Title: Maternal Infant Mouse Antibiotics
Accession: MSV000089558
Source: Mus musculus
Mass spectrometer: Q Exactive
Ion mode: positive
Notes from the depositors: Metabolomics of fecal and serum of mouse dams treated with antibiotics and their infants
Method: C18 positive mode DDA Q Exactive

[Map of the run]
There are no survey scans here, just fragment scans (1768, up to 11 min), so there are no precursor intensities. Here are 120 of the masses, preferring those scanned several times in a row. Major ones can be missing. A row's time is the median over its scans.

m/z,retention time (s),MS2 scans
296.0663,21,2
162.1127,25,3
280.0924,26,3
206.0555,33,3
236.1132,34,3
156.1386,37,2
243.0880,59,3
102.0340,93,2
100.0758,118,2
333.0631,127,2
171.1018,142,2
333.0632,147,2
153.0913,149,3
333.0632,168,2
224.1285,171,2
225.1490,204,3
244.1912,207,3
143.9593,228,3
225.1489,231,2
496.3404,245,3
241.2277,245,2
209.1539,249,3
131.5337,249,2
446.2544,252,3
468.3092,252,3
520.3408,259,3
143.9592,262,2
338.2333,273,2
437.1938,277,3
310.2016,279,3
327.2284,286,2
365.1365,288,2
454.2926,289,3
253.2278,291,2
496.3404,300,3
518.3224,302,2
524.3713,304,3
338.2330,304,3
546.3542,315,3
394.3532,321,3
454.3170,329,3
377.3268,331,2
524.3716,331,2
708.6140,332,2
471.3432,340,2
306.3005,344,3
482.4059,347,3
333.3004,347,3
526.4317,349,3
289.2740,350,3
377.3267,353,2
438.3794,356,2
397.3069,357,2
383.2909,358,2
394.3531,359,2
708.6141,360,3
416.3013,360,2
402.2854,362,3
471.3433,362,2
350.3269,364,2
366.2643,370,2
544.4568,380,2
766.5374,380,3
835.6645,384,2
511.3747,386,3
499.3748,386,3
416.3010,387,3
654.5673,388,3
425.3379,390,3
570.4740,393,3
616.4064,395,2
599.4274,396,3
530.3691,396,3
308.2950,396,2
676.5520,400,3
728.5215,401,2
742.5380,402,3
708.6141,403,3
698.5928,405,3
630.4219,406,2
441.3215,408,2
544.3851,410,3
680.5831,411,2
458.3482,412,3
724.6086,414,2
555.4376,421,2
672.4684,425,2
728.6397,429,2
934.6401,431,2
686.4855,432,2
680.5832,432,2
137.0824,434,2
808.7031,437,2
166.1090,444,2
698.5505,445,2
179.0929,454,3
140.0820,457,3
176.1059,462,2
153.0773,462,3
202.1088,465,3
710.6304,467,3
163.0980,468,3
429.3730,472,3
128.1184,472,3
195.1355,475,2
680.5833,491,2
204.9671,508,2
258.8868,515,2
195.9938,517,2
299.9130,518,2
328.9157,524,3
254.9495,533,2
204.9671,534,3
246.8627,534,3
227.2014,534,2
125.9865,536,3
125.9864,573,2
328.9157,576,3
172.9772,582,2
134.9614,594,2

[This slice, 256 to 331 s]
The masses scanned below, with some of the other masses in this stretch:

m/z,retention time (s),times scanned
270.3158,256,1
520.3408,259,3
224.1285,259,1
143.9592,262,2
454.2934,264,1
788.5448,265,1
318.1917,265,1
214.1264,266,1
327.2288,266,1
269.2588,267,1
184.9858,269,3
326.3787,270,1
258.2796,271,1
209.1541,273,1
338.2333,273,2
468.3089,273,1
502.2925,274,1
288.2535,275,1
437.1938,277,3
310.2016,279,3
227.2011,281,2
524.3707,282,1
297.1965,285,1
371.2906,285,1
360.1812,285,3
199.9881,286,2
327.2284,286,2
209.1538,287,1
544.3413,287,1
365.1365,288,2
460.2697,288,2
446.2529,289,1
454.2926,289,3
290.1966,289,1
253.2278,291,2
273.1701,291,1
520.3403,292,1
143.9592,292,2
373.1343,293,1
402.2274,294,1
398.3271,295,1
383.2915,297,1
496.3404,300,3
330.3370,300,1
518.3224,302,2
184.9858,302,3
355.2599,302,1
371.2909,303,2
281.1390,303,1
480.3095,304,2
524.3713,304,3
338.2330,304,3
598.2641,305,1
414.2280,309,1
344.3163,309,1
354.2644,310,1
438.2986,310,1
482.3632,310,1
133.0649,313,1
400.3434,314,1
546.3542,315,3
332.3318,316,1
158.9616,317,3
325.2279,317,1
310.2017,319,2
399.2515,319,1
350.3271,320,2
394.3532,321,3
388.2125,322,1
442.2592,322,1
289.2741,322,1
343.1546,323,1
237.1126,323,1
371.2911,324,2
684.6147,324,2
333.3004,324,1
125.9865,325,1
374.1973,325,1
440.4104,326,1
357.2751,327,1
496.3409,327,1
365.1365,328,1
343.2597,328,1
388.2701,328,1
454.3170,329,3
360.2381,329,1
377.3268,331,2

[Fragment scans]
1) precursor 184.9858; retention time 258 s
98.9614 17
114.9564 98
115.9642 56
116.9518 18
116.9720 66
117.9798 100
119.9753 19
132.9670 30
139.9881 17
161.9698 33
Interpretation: Reads as inorganic or metal-containing ion.

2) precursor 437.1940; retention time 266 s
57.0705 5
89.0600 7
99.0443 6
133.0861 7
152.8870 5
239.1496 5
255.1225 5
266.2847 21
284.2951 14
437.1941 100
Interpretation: Best ion formula, uncertain: C24H30NaO6+. A better scan would help confirm this.

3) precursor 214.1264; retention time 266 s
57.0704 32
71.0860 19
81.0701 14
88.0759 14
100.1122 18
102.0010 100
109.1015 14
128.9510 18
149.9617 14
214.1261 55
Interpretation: Likely formula C11H19NOS ([M+H]+, ion C11H20NOS+).
Peak formulas, by exact mass: 57.0704 C4H9+; 71.0860 C5H11+; 81.0701 C6H9+; 88.0759 C4H10NO+; 100.1122 C6H14N+; 102.0010 C3H4NOS+; 109.1015 C8H13+; 214.1261 C11H20NOS+ precursor
Possible structures for C11H19NOS [M+H]+ (probability): Octhilinone, CCCCCCCCn1sccc1=O 0.25; CCCCCCCCOC(=S)CC#N (in silico) 0.14; S-octyl 2-cyanoethanethioate, CCCCCCCCSC(=O)CC#N 0.03; none of these 0.58

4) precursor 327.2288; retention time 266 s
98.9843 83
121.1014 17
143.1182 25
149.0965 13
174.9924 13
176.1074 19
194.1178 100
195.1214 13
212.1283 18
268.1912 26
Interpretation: Best ion formula, uncertain: C17H31N2O4+.
Peak formulas, by exact mass: 121.1014 C9H13+; 143.1182 C7H15N2O+; 149.0965 C10H13O+; 176.1074 C11H14NO+; 194.1178 C11H16NO2+; 212.1283 C11H18NO3+; 268.1912 C15H26NO3+ (C2H5NO lost)

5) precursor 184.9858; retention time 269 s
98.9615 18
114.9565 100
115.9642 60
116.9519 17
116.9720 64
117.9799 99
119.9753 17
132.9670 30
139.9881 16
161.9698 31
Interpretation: Reads as inorganic or metal-containing ion.

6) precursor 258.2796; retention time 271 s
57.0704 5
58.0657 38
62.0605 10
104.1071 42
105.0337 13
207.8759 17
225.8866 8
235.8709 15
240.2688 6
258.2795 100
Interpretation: Best ion formula, uncertain: C16H36NO+.
Peak formulas, by exact mass: 57.0704 C4H9+; 58.0657 C3H8N+; 62.0605 C2H8NO+; 104.1071 C5H14NO+; 240.2688 C16H34N+ (H2O lost); 258.2795 C16H36NO+ precursor

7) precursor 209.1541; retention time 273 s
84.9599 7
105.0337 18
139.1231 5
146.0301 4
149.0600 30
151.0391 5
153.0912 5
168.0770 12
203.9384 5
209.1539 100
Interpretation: The ion is C13H21O2+. A better scan would help confirm this.

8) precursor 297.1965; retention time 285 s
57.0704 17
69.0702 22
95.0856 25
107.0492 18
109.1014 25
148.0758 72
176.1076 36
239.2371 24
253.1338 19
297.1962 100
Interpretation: Likely formula C19H24N2O ([M+H]+, ion C19H25N2O+). Likely class: Benzene and substituted derivatives.
Peak formulas, by exact mass: 57.0704 C4H9+; 69.0702 C5H9+; 95.0856 C7H11+; 107.0492 C7H7O+; 109.1014 C8H13+; 148.0758 C9H10NO+; 176.1076 C11H14NO+; 253.1338 C16H17N2O+ (C3H8 lost); 297.1962 C19H25N2O+ precursor
Possible structures for C19H24N2O [M+H]+ (probability): [4-(diethylamino)phenyl]-[4-(ethylamino)phenyl]methanone, CCNc1ccc(C(=O)c2ccc(N(CC)CC)cc2)cc1 0.35; [4-(diethylamino)phenyl]-[4-(dimethylamino)phenyl]methanone, CCN(CC)c1ccc(C(=O)c2ccc(N(C)C)cc2)cc1 0.04; none of these 0.61

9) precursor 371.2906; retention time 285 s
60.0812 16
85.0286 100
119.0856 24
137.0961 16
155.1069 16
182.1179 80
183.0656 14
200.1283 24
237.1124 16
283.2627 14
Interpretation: A weak lead: CAR 13:2, C20H35NO4, [M+NH4]+.
Peak formulas, by exact mass: 60.0812 C3H10N+; 85.0286 C4H5O2+; 119.0856 C9H11+; 137.0961 C9H13O+; 155.1069 C9H15O2+; 182.1179 C10H16NO2+; 183.0656 C9H11O4+; 200.1283 C10H18NO3+; 283.2627 C18H35O2+ (C2H4N2O2 lost)

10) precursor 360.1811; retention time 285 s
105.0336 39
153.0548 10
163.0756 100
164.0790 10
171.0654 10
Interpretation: Tentatively Di(propylene glycol) dibenzoate, CC(COCC(C)OC(=O)c1ccccc1)OC(=O)c1ccccc1 (C20H22O5, [M+NH4]+). Likely class: Benzene and substituted derivatives.
Peak formulas, by exact mass: 105.0336 C7H5O+; 153.0548 C8H9O3+; 163.0756 C10H11O2+; 171.0654 C8H11O4+
Possible structures for C20H22O5 [M+NH4]+ (probability): Di(propylene glycol) dibenzoate, CC(COCC(C)OC(=O)c1ccccc1)OC(=O)c1ccccc1 0.62; 2-(2-benzoyloxypropoxy)propyl benzoate, CC(COC(=O)c1ccccc1)OCC(C)OC(=O)c1ccccc1 0.14; 2-(1-benzoyloxypropan-2-yloxy)propyl benzoate, CC(COC(=O)c1ccccc1)OC(C)COC(=O)c1ccccc1 0.06; 3-(3-benzoyloxypropoxy)propyl benzoate, O=C(OCCCOCCCOC(=O)c1ccccc1)c1ccccc1 0.04; none of these 0.14

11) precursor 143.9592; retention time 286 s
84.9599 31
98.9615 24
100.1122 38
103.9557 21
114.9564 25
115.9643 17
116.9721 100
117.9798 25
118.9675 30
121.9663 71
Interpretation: Reads as inorganic or metal-containing ion.

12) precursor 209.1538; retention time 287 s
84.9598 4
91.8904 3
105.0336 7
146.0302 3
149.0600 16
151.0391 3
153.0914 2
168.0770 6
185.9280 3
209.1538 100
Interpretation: The ion is C13H21O2+. A better scan would help confirm this.

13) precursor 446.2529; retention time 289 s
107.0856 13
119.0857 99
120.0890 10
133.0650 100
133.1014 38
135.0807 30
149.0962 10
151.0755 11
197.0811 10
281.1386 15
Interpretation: Likely formula C25H32O6 ([M+NH4]+, ion C25H36NO6+).
Peak formulas, by exact mass: 107.0856 C8H11+; 119.0857 C9H11+; 133.0650 C9H9O+; 133.1014 C10H13+; 135.0807 C9H11O+; 149.0962 C10H13O+; 151.0755 C9H11O2+; 197.0811 C10H13O4+; 281.1386 C15H21O5+
Possible structures for C25H32O6 [M+NH4]+ (probability): Cc1ccc(C2OC3COC(c4ccc(C(C)C)cc4)OC3C(C(O)CO)O2)cc1C 0.18; Cc1ccc(C2OCC3OC(c4ccc(C(C)C)cc4)OC(C(O)CO)C3O2)cc1C 0.10; Cc1ccc(C2OC(C(O)CO)C3OC(c4ccc(C)c(C)c4)OC(C)C3O2)cc1C 0.05; none of these 0.67

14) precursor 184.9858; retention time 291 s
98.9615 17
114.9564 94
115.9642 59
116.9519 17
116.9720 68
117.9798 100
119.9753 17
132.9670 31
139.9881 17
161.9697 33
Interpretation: Reads as inorganic or metal-containing ion.

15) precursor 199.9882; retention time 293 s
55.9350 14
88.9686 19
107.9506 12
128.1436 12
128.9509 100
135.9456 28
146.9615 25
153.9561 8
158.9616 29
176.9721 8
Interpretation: Reads as inorganic or metal-containing ion.

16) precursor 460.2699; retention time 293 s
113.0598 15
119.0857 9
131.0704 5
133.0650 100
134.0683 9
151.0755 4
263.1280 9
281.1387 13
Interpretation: Best ion formula, uncertain: C26H38NO6+.
Peak formulas, by exact mass: 113.0598 C6H9O2+; 119.0857 C9H11+; 131.0704 C6H11O3+; 133.0650 C9H9O+; 151.0755 C9H11O2+; 263.1280 C15H19O4+; 281.1387 C15H21O5+

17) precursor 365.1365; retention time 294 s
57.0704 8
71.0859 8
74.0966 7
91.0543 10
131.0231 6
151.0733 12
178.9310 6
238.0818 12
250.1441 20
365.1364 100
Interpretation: Best ion formula, uncertain: C20H22NaO5+. A better scan would help confirm this.

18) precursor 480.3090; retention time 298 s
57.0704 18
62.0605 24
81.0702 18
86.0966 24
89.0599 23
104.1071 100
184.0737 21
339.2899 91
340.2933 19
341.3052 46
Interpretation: The ion is C23H47NO7P+. Likely class: Glycerophospholipids.
Peak formulas, by exact mass: 57.0704 C4H9+; 62.0605 C2H8NO+; 81.0702 C6H9+; 86.0966 C5H12N+; 89.0599 C4H9O2+; 104.1071 C5H14NO+; 184.0737 C5H15NO4P+; 339.2899 C21H39O3+; 341.3052 C21H41O3+

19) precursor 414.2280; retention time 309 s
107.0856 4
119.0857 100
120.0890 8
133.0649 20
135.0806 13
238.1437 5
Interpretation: The ion is C24H32NO5+.
Peak formulas, by exact mass: 107.0856 C8H11+; 119.0857 C9H11+; 133.0649 C9H9O+; 135.0806 C9H11O+; 238.1437 C13H20NO3+

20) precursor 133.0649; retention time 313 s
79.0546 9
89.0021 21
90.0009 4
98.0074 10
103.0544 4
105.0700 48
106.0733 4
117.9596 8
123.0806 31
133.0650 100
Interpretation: The ion is C9H9O+. Likely class: Benzene and substituted derivatives.
Peak formulas, by exact mass: 79.0546 C6H7+ (C3H2O lost); 103.0544 C8H7+ (CH2O lost); 105.0700 C8H9+ (CO lost); 133.0650 C9H9O+ precursor

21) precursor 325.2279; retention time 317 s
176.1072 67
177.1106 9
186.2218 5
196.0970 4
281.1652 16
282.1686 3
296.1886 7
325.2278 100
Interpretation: The ion is C21H29N2O+. Likely class: Benzene and substituted derivatives.
Peak formulas, by exact mass: 176.1072 C11H14NO+; 281.1652 C18H21N2O+ (C3H8 lost); 325.2278 C21H29N2O+ precursor

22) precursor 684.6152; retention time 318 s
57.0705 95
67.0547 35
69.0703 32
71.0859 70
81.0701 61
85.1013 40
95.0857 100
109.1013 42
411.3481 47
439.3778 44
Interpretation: The ion is C41H82NO6+. Likely class: Glycerolipids.
Peak formulas, by exact mass: 57.0705 C4H9+; 67.0547 C5H7+; 69.0703 C5H9+; 71.0859 C5H11+; 81.0701 C6H9+; 85.1013 C6H13+; 95.0857 C7H11+; 109.1013 C8H13+; 411.3481 C25H47O4+; 439.3778 C27H51O4+

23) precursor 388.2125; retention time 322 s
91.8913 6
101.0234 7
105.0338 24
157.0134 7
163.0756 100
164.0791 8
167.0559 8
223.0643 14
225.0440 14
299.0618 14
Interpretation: Likely formula C22H26O5 ([M+NH4]+, ion C22H30NO5+).
Peak formulas, by exact mass: 101.0234 C4H5O3+; 105.0338 C7H5O+; 157.0134 C6H5O5+; 163.0756 C10H11O2+

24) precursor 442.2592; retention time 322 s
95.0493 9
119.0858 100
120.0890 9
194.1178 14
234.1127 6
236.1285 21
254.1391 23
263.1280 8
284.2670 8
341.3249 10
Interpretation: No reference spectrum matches. Formula candidates: C26H36NO5+ 0.52. If C26H36NO5+: fragment formulas: 263.1280 C15H19O4+, 254.1391 C13H20NO4+, 236.1285 C13H18NO3+, 234.1127 C13H16NO3+, 194.1178 C11H16NO2+, 119.0858 C9H11+, 95.0493 C6H7O+.

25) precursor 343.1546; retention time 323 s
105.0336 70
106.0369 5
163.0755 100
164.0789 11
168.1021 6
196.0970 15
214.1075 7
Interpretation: Likely Di(propylene glycol) dibenzoate, CC(COCC(C)OC(=O)c1ccccc1)OC(=O)c1ccccc1 or a close isomer (C20H22O5, [M+H]+). Likely class: Benzene and substituted derivatives.
Peak formulas, by exact mass: 105.0336 C7H5O+; 163.0755 C10H11O2+
Possible structures for C20H22O5 [M+H]+ (probability): Di(propylene glycol) dibenzoate, CC(COCC(C)OC(=O)c1ccccc1)OC(=O)c1ccccc1 0.48; 2-(2-benzoyloxypropoxy)propyl benzoate, CC(COC(=O)c1ccccc1)OCC(C)OC(=O)c1ccccc1 0.16; 3-(3-benzoyloxypropoxy)propyl benzoate, O=C(OCCCOCCCOC(=O)c1ccccc1)c1ccccc1 0.05; 2-(1-benzoyloxypropan-2-yloxy)propyl benzoate, CC(COC(=O)c1ccccc1)OC(C)COC(=O)c1ccccc1 0.05; none of these 0.26

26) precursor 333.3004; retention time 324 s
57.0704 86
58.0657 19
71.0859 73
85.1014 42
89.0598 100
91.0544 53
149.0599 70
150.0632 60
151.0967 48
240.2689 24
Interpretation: [M+H]+ of C19H40O4; a weak lead is 2-[2-(2-tridecoxyethoxy)ethoxy]ethanol, CCCCCCCCCCCCCOCCOCCOCCO or something close to it. Likely class: Organooxygen compounds.
Peak formulas, by exact mass: 57.0704 C4H9+; 71.0859 C5H11+; 85.1014 C6H13+; 91.0544 C7H7+; 151.0967 C6H15O4+

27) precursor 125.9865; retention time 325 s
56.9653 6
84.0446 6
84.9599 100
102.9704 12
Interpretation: Likely calcium adduct ion: CaC3H4NO2+.

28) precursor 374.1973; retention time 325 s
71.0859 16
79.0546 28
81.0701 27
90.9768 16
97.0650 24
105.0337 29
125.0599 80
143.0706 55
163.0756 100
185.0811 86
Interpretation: Best ion formula, uncertain: C21H28NO5+.
Peak formulas, by exact mass: 71.0859 C5H11+; 79.0546 C6H7+; 81.0701 C6H9+; 97.0650 C6H9O+; 105.0337 C7H5O+; 125.0599 C7H9O2+; 143.0706 C7H11O3+; 163.0756 C10H11O2+; 185.0811 C9H13O4+

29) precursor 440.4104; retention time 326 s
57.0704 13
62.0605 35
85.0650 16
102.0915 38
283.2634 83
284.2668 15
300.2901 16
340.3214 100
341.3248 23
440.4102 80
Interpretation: Likely formula C27H53NO3 ([M+H]+, ion C27H54NO3+). Likely class: Fatty Acyls.
Peak formulas, by exact mass: 57.0704 C4H9+; 62.0605 C2H8NO+; 85.0650 C5H9O+; 102.0915 C5H12NO+; 283.2634 C18H35O2+; 300.2901 C18H38NO2+; 340.3214 C21H42NO2+; 440.4102 C27H54NO3+ precursor
Possible structures for C27H53NO3 [M+H]+ (probability): CCCCCCCCCCCCCCCC(=O)OCCN1C(C)(C)CC(O)CC1(C)C (in silico) 0.20; none of these 0.80

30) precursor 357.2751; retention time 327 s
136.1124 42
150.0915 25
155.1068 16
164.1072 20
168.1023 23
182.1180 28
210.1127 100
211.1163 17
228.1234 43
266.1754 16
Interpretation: Likely formula C19H33NO4 ([M+NH4]+, ion C19H37N2O4+).
Peak formulas, by exact mass: 136.1124 C9H14N+; 150.0915 C9H12NO+; 155.1068 C9H15O2+; 164.1072 C10H14NO+; 168.1023 C9H14NO2+; 182.1180 C10H16NO2+; 228.1234 C11H18NO4+

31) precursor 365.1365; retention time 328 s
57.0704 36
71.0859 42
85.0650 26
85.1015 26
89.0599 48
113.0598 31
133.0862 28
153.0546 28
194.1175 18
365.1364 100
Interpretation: Likely formula C20H22O5 ([M+Na]+, ion C20H22NaO5+). A better scan would help confirm this.
Peak formulas, by exact mass: 57.0704 C4H9+; 71.0859 C5H11+; 85.0650 C5H9O+; 85.1015 C6H13+; 113.0598 C6H9O2+; 153.0546 C8H9O3+; 365.1364 C20H22NaO5+ precursor

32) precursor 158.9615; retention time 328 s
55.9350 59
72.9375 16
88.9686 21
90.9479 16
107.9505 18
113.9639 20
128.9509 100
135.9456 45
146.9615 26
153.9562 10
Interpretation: Reads as salt cluster ion.

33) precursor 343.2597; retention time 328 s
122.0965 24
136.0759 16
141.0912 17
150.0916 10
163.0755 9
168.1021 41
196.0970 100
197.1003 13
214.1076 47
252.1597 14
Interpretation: Likely formula C18H31NO4 ([M+NH4]+, ion C18H35N2O4+).
Peak formulas, by exact mass: 122.0965 C8H12N+; 136.0759 C8H10NO+; 141.0912 C8H13O2+; 150.0916 C9H12NO+; 163.0755 C10H11O2+; 168.1021 C9H14NO2+; 214.1076 C10H16NO4+

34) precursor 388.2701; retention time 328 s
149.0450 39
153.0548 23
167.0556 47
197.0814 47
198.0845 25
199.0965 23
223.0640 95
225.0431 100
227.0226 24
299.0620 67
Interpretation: Reads as siloxane background ion.

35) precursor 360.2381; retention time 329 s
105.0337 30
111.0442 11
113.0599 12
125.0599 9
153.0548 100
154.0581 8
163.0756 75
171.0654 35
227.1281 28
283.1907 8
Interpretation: Likely formula C18H30O6 ([M+NH4]+, ion C18H34NO6+).
Peak formulas, by exact mass: 105.0337 C7H5O+; 111.0442 C6H7O2+; 113.0599 C6H9O2+; 125.0599 C7H9O2+; 153.0548 C8H9O3+; 163.0756 C10H11O2+; 171.0654 C8H11O4+; 227.1281 C12H19O4+; 283.1907 C16H27O4+ (C2H7NO2 lost)

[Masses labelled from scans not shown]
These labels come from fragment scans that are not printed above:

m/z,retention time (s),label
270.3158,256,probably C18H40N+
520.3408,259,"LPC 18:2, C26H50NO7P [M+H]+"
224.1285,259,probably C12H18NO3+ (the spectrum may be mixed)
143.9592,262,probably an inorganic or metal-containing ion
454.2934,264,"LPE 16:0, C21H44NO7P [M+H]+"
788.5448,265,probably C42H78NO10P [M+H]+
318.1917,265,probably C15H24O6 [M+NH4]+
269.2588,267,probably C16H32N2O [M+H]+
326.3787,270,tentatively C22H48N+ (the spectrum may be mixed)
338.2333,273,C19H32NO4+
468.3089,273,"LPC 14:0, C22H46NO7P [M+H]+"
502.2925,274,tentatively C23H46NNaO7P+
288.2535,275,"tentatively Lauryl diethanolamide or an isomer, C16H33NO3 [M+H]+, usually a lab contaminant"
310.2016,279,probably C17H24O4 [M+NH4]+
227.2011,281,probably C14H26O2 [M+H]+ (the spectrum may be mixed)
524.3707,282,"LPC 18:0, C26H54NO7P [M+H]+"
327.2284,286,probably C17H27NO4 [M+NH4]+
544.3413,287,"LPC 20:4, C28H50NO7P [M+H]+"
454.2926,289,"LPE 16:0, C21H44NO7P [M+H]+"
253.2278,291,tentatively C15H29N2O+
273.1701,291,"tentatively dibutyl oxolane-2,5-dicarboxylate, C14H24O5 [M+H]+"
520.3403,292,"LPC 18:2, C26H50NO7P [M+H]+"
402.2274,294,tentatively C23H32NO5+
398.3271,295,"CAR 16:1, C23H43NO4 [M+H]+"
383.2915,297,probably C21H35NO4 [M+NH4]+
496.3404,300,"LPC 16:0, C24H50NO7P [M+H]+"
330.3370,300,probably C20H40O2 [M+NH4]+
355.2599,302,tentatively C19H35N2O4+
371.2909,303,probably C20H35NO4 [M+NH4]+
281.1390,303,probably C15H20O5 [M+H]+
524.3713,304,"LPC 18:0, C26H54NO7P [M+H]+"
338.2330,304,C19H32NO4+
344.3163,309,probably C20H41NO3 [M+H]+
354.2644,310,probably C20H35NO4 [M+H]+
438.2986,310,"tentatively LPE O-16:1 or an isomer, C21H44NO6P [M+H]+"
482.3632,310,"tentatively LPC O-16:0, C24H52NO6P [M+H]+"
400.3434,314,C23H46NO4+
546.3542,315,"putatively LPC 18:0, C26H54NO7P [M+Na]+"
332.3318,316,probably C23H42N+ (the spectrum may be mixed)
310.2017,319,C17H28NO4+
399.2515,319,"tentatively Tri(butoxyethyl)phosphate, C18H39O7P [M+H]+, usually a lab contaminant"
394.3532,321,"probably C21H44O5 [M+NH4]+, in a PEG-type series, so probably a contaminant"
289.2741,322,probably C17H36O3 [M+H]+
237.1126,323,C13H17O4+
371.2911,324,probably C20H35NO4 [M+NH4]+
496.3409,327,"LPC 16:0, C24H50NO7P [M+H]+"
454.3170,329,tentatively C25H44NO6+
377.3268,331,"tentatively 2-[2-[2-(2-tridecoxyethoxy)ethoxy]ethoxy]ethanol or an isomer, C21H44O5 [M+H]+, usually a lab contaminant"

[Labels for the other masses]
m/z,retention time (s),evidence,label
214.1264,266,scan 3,probably C11H19NOS [M+H]+
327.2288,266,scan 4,tentatively C17H31N2O4+
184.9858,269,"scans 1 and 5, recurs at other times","probably an inorganic or metal-containing ion (perhaps background, or a peak's tail)"
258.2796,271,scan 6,tentatively C16H36NO+
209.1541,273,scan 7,probably C13H21O2+
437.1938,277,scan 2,tentatively C24H30NaO6+
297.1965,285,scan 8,probably C19H24N2O [M+H]+
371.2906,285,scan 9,"tentatively CAR 13:2, C20H35NO4 [M+NH4]+"
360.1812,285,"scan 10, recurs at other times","tentatively Di(propylene glycol) dibenzoate, C20H22O5 [M+NH4]+, usually a lab contaminant (perhaps background, or a peak's tail)"
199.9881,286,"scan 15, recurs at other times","probably an inorganic or metal-containing ion (perhaps background, or a peak's tail)"
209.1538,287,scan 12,probably C13H21O2+
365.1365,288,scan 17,tentatively C20H22NaO5+
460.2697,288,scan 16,tentatively C26H38NO6+
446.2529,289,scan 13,probably C25H32O6 [M+NH4]+
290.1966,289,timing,"probably [M+NH4]+ of the molecule that gives 273.1701 (tentatively dibutyl oxolane-2,5-dicarboxylate)"
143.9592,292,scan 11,probably an inorganic or metal-containing ion
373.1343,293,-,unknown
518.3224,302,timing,probably [M+Na]+ of the molecule that gives 496.3404 (LPC 16:0)
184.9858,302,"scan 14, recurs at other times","probably an inorganic or metal-containing ion (perhaps background, or a peak's tail)"
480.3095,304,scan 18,C23H47NO7P+
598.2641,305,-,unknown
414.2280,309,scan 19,C24H32NO5+
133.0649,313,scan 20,C9H9O+
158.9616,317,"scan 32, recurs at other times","probably a salt cluster ion (perhaps background, or a peak's tail)"
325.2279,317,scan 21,C21H29N2O+
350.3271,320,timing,"probably [M+NH4]+ of the molecule that gives 333.3004 (tentatively 2-[2-(2-tridecoxyethoxy)ethoxy]ethanol or an isomer), usually a lab contaminant"
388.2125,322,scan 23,probably C22H26O5 [M+NH4]+
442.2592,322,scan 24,unknown
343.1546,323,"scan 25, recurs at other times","likely Di(propylene glycol) dibenzoate or an isomer, C20H22O5 [M+H]+, usually a lab contaminant (perhaps background, or a peak's tail)"
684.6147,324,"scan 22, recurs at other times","C41H82NO6+ (perhaps background, or a peak's tail)"
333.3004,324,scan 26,"tentatively 2-[2-(2-tridecoxyethoxy)ethoxy]ethanol or an isomer, C19H40O4 [M+H]+, usually a lab contaminant"
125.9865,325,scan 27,probably a calcium adduct ion
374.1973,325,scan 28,tentatively C21H28NO5+
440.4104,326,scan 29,probably C27H53NO3 [M+H]+
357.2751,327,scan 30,probably C19H33NO4 [M+NH4]+
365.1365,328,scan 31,probably C20H22O5 [M+Na]+
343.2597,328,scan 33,probably C18H31NO4 [M+NH4]+
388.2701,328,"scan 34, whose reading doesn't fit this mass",unknown
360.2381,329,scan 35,probably C18H30O6 [M+NH4]+

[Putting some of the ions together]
- At 291 s, 2 masses probably come from one molecule, tentatively dibutyl oxolane-2,5-dicarboxylate (C14H24O5): 273.1701 [M+H]+ and 290.1966 [M+NH4]+.
- At 300 s, 2 masses probably come from one molecule, LPC 16:0 (C24H50NO7P): 496.3404 [M+H]+ and 518.3224 [M+Na]+.
- At 324 s, 2 masses probably come from one molecule, tentatively 2-[2-(2-tridecoxyethoxy)ethoxy]ethanol or an isomer (C19H40O4), usually a lab contaminant: 333.3004 [M+H]+ and 350.3271 [M+NH4]+.